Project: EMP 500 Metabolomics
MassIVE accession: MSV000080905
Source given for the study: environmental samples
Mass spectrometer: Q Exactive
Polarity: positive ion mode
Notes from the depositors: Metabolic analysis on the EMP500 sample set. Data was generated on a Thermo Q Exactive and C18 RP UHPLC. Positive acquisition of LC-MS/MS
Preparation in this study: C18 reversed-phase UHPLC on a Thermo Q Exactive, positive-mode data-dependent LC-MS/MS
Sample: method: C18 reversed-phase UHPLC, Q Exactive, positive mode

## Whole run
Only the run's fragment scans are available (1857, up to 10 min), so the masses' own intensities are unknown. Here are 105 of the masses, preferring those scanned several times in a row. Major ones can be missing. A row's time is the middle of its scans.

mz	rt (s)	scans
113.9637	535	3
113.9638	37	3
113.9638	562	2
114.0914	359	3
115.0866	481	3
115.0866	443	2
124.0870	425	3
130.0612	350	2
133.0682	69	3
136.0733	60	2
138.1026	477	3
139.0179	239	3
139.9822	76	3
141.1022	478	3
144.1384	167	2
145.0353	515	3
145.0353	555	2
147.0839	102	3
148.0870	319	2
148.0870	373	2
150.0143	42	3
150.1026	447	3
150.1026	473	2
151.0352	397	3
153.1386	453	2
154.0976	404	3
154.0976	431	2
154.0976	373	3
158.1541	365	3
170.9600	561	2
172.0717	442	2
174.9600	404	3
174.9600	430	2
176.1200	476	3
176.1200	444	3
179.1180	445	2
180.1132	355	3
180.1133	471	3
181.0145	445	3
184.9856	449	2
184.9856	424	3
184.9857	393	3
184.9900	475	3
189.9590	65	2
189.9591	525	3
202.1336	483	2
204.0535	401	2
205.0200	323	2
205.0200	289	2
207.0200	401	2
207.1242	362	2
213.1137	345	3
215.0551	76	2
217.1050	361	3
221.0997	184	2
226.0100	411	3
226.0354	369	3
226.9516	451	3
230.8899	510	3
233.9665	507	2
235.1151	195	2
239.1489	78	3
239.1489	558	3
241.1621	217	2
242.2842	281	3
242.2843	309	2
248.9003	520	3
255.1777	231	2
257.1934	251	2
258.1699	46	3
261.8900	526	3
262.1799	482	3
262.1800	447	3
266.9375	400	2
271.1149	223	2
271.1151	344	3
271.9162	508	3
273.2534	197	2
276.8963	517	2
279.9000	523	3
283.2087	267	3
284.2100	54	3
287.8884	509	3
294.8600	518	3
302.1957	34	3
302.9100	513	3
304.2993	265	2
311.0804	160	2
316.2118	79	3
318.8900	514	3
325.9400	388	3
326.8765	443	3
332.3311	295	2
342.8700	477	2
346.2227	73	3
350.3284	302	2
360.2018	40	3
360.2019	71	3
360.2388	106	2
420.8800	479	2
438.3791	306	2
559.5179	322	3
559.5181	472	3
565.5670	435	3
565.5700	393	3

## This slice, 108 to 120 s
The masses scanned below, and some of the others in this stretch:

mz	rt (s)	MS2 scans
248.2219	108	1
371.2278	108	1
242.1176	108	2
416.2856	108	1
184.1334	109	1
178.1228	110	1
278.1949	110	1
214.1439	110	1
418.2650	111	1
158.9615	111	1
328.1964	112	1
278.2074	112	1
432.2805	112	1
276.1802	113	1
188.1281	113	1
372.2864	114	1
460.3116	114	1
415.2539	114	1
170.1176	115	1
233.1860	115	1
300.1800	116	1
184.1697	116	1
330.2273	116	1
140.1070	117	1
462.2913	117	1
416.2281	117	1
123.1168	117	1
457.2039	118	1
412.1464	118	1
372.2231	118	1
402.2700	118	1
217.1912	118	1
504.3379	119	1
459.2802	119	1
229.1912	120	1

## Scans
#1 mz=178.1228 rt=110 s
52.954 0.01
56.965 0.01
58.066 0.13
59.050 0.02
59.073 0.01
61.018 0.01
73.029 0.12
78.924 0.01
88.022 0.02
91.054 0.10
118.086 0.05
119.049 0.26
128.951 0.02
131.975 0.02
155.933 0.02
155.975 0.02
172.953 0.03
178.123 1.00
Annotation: Composition C11H16NO+; not identified further. Confidence 1.00.
Annotated peaks:
178.123 = C11H16NO+ precursor
119.049 = C8H7O+ (loss of C3H9N)
91.054 = C7H7+ (loss of C4H9NO)
59.050 = C3H7O+
58.066 = C3H8N+
Possible structures for C11H16NO [M]+ (probability):
trimethyl(phenacyl)azanium, C[N+](C)(C)CC(=O)c1ccccc1 40%
(2-formylphenyl)methyl-trimethylazanium, C[N+](C)(C)Cc1ccccc1C=O 14%
(3-formylphenyl)methyl-trimethylazanium, C[N+](C)(C)Cc1cccc(C=O)c1 10%
(4-formylphenyl)methyl-trimethylazanium, C[N+](C)(C)Cc1ccc(C=O)cc1 3%
none of these 33%

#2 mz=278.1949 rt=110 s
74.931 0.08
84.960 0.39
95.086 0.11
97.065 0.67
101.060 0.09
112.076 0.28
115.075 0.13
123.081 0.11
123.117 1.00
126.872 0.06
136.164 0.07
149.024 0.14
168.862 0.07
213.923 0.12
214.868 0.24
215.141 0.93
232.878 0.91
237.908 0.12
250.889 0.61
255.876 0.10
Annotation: Ion formula probably C13H28NO5+. A better scan would help confirm this. Much of the strong signal is not assigned to this ion.

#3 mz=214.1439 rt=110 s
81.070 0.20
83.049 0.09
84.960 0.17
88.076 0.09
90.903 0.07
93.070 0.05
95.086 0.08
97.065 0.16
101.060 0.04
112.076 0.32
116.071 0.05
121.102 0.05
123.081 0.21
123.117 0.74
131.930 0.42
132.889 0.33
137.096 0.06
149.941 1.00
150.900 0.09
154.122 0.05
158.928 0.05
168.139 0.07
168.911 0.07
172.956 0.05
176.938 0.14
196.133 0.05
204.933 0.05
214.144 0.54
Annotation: Composition C11H20NO3+; not identified further.

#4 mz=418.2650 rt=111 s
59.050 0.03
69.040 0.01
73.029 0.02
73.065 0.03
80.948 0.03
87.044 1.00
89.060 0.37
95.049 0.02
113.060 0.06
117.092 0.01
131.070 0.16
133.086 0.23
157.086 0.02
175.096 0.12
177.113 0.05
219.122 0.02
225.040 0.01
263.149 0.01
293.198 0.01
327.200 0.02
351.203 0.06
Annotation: [M+NH4]+ of C17H36O10; a weak lead is COC(O)COCCOCCOCCOCCOCCOCCOCCO or something close to it. Confidence 0.51.
Annotated peaks:
351.203 = C16H31O8+
177.113 = C8H17O4+
175.096 = C8H15O4+
133.086 = C6H13O3+
131.070 = C6H11O3+
113.060 = C6H9O2+
89.060 = C4H9O2+
87.044 = C4H7O2+
Possible structures for C17H36O10 [M+NH4]+ (probability):
COC(O)COCCOCCOCCOCCOCCOCCOCCO 17%
none of these 83%

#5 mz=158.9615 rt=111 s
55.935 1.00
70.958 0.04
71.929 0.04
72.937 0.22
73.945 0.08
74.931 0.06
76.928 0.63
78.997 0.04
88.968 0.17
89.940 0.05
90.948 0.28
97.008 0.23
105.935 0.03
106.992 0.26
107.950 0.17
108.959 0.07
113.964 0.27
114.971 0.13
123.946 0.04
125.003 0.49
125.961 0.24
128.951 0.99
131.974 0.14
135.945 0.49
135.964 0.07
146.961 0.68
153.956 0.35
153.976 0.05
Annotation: Likely salt cluster ion. Confidence 0.80.

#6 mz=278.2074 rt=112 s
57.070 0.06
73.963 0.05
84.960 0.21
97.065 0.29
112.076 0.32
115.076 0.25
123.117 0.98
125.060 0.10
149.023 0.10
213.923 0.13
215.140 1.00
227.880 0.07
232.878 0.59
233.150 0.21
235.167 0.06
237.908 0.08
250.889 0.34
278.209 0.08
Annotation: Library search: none. No formula scored well. Losses from the precursor: C2H7N to 233.150. Fragments with one fitting formula: 123.117 C9H15+, 57.070 C4H9+.

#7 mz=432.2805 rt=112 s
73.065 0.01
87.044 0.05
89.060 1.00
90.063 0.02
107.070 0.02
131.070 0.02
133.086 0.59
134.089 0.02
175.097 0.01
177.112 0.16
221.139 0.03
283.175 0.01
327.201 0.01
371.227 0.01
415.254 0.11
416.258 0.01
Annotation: Likely Nonaethylene glycol, OCCOCCOCCOCCOCCOCCOCCOCCOCCO (C18H38O10, [M+NH4]+). Confidence 0.88. Likely class: Organooxygen compounds.
Annotated peaks:
415.254 = C18H39O10+ (loss of NH3)
177.112 = C8H17O4+
133.086 = C6H13O3+
89.060 = C4H9O2+
87.044 = C4H7O2+
Possible structures for C18H38O10 [M+NH4]+ (probability):
Nonaethylene glycol, OCCOCCOCCOCCOCCOCCOCCOCCOCCO 88%
none of these 12%

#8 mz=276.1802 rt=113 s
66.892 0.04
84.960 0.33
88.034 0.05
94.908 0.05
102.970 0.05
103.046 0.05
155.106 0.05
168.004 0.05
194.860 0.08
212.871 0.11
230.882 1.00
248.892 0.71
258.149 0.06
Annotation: Composition C13H26NO5+; not identified further. A better scan would help confirm this.

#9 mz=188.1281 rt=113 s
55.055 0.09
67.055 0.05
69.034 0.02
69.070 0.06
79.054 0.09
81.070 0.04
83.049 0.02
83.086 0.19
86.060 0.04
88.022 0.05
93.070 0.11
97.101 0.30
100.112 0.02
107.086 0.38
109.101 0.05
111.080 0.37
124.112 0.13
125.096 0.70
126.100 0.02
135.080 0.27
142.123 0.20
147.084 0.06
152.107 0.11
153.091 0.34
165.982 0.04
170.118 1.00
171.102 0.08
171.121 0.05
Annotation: Tentatively 9-amino-9-oxononanoic acid, NC(=O)CCCCCCCC(=O)O (C9H17NO3, [M+H]+). Confidence 0.52. Likely class: Fatty Acyls.
Annotated peaks:
171.102 = C9H15O3+ (loss of NH3)
170.118 = C9H16NO2+ (loss of H2O)
153.091 = C9H13O2+ (loss of H2O + NH3)
152.107 = C9H14NO+ (loss of 2 H2O)
142.123 = C8H16NO+ (loss of CH2O2)
135.080 = C9H11O+ (loss of 2 H2O + NH3)
125.096 = C8H13O+ (loss of CH5NO2)
124.112 = C8H14N+ (loss of CH2O2 + H2O)
111.080 = C7H11O+ (loss of C2H7NO2)
109.101 = C8H13+ (loss of CH5NO3)
107.086 = C8H11+
97.101 = C7H13+ (loss of C2H5NO3)
93.070 = C7H9+
83.086 = C6H11+
79.054 = C6H7+
69.070 = C5H9+
67.055 = C5H7+
55.055 = C4H7+
Possible structures for C9H17NO3 [M+H]+ (probability):
9-amino-9-oxononanoic acid, NC(=O)CCCCCCCC(=O)O 52%
8-amino-7-oxononanoic acid, CC(N)C(=O)CCCCCC(=O)O 7%
8-amino-2-methyl-8-oxooctanoic acid, CC(CCCCCC(N)=O)C(=O)O 5%
none of these 36%

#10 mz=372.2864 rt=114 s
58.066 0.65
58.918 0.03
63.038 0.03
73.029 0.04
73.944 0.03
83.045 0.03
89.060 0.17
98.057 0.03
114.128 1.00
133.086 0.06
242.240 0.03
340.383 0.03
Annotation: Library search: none. Formula candidates: C19H38N3O4+, score 0.15. Fragments with one fitting formula: 133.086 C6H13O3+, 114.128 C7H16N+, 89.060 C4H9O2+, 58.066 C3H8N+. Often a marker: 89.060 (polyethylene glycol unit); isomers are possible.

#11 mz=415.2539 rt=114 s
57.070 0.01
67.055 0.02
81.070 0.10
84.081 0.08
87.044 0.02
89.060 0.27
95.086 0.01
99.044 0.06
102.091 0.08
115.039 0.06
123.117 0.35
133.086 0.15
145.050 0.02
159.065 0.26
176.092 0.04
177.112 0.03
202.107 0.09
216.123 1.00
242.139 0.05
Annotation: Comes out with scan 7, and together they fit one molecule, C18H38O10, as [M+NH4]+ there and [M+H]+ here. So this ion is probably C18H39O10+.
Annotated peaks:
159.065 = C7H11O4+
133.086 = C6H13O3+
123.117 = C9H15+
115.039 = C5H7O3+
99.044 = C5H7O2+
89.060 = C4H9O2+
81.070 = C6H9+

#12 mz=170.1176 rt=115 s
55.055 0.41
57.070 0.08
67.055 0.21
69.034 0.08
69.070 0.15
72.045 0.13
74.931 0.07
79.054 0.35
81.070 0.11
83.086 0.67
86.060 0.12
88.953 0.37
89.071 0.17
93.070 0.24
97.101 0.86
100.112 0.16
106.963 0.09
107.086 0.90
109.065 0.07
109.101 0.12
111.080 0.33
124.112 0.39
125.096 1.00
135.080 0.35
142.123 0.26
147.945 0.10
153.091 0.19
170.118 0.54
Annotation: Comes out with scan 9, and the two masses fit one molecule, C9H17NO3, as [M+H]+ there and [M+H-H2O]+ here. So this ion is probably C9H16NO2+.
Annotated peaks:
170.118 = C9H16NO2+ precursor
153.091 = C9H13O2+ (loss of NH3)
135.080 = C9H11O+ (loss of H2O + NH3)
125.096 = C8H13O+ (loss of CH3NO)
124.112 = C8H14N+ (loss of CH2O2)
111.080 = C7H11O+ (loss of C2H5NO)
109.065 = C7H9O+ (loss of C2H7NO)
107.086 = C8H11+ (loss of CH5NO2)
100.112 = C6H14N+ (loss of C3H2O2)
97.101 = C7H13+ (loss of C2H3NO2)
93.070 = C7H9+ (loss of C2H7NO2)
83.086 = C6H11+ (loss of C3H5NO2)
81.070 = C6H9+ (loss of C3H7NO2)
79.054 = C6H7+ (loss of C3H9NO2)
72.045 = C3H6NO+ (loss of C6H10O)
69.070 = C5H9+
69.034 = C4H5O+
67.055 = C5H7+
55.055 = C4H7+

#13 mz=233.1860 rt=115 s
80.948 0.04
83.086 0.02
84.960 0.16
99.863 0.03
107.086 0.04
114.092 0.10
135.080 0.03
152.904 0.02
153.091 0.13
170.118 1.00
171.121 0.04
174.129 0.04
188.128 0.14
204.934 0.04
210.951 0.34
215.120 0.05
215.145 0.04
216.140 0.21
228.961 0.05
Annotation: C11H25N2O3+; most likely C11H21NO3 as [M+NH4]+. No structure assigned. Confidence 0.83.
Annotated peaks:
188.128 = C9H18NO3+ (loss of C2H7N)
170.118 = C9H16NO2+
114.092 = C6H12NO+
Possible structures for C11H21NO3 [M+NH4]+ (probability):
ethyl 9-amino-9-oxononanoate, CCOC(=O)CCCCCCCC(N)=O 41%
CN(C)C(=O)CCCCCCCC(=O)O (in silico) 3%
none of these 56%

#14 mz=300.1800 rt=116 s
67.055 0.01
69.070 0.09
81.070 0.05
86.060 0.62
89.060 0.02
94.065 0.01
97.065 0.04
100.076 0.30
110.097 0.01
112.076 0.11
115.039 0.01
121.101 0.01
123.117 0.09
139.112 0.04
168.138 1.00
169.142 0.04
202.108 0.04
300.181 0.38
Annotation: Composition C15H26NO5+; not identified further. Confidence 0.94.
Annotated peaks:
300.181 = C15H26NO5+ precursor
168.138 = C10H18NO+
123.117 = C9H15+
112.076 = C6H10NO+
100.076 = C5H10NO+
86.060 = C4H8NO+
81.070 = C6H9+
69.070 = C5H9+

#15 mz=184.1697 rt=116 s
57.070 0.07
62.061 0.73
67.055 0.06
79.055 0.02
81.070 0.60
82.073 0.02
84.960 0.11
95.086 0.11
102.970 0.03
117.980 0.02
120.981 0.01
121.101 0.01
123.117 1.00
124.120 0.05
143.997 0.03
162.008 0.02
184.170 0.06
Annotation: Composition C11H22NO+; not identified further. Confidence 0.99.
Annotated peaks:
184.170 = C11H22NO+ precursor
123.117 = C9H15+ (loss of C2H7NO)
95.086 = C7H11+ (loss of C4H11NO)
81.070 = C6H9+
67.055 = C5H7+
62.061 = C2H8NO+
57.070 = C4H9+

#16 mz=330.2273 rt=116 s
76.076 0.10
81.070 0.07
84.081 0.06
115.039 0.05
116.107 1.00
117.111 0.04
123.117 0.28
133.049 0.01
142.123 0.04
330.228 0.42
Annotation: C17H32NO5+; most likely C17H31NO5 as [M+H]+. No structure assigned. Confidence 0.97. Likely class: Fatty Acyls.
Annotated peaks:
330.228 = C17H32NO5+ precursor
142.123 = C8H16NO+
123.117 = C9H15+
116.107 = C6H14NO+
115.039 = C5H7O3+
84.081 = C5H10N+
81.070 = C6H9+
76.076 = C3H10NO+
Possible structures for C17H31NO5 [M+H]+ (probability):
COCCN1C(C)(C)CC(OC(=O)CCCC(=O)O)CC1(C)C (in silico) 9%
COCCN1C(C)(C)CC(OC(=O)CCC(=O)OC)CC1(C)C (in silico) 6%
none of these 85%

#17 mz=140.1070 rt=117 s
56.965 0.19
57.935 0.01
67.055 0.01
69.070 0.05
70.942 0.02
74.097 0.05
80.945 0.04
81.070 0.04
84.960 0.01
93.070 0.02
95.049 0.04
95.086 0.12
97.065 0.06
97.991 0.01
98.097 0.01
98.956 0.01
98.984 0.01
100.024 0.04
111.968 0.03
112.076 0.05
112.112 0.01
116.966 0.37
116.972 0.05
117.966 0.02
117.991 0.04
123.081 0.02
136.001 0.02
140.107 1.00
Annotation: Composition C8H14NO+; not identified further.

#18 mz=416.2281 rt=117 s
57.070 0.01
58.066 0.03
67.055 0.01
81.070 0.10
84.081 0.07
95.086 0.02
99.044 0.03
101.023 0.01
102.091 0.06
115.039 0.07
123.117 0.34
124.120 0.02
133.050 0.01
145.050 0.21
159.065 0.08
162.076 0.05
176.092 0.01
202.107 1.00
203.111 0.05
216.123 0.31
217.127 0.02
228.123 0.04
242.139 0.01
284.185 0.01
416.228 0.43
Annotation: C20H34NO8+; most likely C20H33NO8 as [M+H]+. No structure assigned. Confidence 0.94.
Annotated peaks:
416.228 = C20H34NO8+ precursor
216.123 = C10H18NO4+
202.107 = C9H16NO4+
162.076 = C6H12NO4+
159.065 = C7H11O4+
145.050 = C6H9O4+
123.117 = C9H15+
115.039 = C5H7O3+
102.091 = C5H12NO+
84.081 = C5H10N+
81.070 = C6H9+

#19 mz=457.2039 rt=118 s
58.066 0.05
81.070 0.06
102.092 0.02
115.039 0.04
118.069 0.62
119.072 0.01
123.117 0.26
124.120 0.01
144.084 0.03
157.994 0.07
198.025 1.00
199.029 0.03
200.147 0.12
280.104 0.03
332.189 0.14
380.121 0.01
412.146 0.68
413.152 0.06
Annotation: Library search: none. No formula scored well. Losses from the precursor: C2H7N to 412.146. Fragments with one fitting formula: 123.117 C9H15+, 81.070 C6H9+.

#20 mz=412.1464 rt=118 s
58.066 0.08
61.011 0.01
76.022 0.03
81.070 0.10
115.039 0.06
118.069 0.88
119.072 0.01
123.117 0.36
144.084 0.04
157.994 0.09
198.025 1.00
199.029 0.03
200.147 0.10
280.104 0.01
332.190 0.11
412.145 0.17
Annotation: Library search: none. No formula scored well. Losses from the precursor: SO3 to 332.190. Fragments with one fitting formula: 123.117 C9H15+, 115.039 C5H7O3+, 81.070 C6H9+, 58.066 C3H8N+.

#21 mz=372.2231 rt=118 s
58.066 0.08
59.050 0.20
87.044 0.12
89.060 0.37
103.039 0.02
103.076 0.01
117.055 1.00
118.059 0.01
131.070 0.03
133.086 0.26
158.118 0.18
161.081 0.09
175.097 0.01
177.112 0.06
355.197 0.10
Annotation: Composition C15H34NO9+; not identified further. Confidence 1.00. Likely class: Carboxylic acids and derivatives.
Annotated peaks:
355.197 = C15H31O9+ (loss of NH3)
177.112 = C8H17O4+
161.081 = C7H13O4+
158.118 = C8H16NO2+
133.086 = C6H13O3+
117.055 = C5H9O3+
89.060 = C4H9O2+
87.044 = C4H7O2+
59.050 = C3H7O+

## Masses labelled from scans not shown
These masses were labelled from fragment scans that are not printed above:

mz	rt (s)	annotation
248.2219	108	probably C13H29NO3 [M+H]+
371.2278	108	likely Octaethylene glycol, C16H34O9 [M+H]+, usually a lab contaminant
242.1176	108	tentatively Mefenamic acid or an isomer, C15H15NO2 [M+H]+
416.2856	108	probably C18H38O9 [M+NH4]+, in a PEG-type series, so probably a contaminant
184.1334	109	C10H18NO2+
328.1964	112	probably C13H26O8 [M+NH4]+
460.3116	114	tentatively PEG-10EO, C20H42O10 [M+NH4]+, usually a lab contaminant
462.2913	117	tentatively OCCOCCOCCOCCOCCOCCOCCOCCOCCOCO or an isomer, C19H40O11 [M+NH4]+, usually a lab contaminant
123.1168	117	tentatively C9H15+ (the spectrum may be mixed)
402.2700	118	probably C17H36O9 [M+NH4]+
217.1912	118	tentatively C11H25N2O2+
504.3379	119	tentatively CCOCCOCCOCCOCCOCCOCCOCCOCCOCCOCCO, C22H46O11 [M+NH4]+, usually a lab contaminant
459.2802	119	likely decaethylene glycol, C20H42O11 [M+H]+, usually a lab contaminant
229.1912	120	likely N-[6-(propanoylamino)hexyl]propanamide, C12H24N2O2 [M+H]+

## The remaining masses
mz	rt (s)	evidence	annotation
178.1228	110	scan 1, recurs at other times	C11H16NO+ (perhaps background, or a peak's tail)
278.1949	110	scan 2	tentatively C13H28NO5+ (the spectrum may be mixed)
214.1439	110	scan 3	probably C11H20NO3+
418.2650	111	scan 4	tentatively COC(O)COCCOCCOCCOCCOCCOCCOCCO or an isomer, C17H36O10 [M+NH4]+, usually a lab contaminant
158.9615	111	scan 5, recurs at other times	probably a salt cluster ion (perhaps background, or a peak's tail)
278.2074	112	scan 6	unknown
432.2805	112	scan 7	likely Nonaethylene glycol, C18H38O10 [M+NH4]+, usually a lab contaminant
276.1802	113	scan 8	probably C13H26NO5+
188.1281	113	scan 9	tentatively 9-amino-9-oxononanoic acid, C9H17NO3 [M+H]+
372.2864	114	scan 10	unknown
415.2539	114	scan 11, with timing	probably [M+H]+ of the molecule that gives 432.2805 (likely Nonaethylene glycol), usually a lab contaminant
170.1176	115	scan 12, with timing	probably [M+H-H2O]+ of the molecule that gives 188.1281 (tentatively 9-amino-9-oxononanoic acid)
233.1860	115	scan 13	probably C11H21NO3 [M+NH4]+
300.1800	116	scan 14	C15H26NO5+
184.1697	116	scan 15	C11H22NO+
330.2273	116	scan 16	probably C17H31NO5 [M+H]+
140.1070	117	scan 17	probably C8H14NO+
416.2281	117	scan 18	probably C20H33NO8 [M+H]+
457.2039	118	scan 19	unknown
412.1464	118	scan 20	unknown
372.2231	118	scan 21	C15H34NO9+

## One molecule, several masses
- At 112 s, 2 masses probably come from one molecule, likely Nonaethylene glycol (C18H38O10), usually a lab contaminant: 432.2805 [M+NH4]+ and 415.2539 [M+H]+.
- At 113 s, 2 masses probably come from one molecule, tentatively 9-amino-9-oxononanoic acid (C9H17NO3): 188.1281 [M+H]+ and 170.1176 [M+H-H2O]+.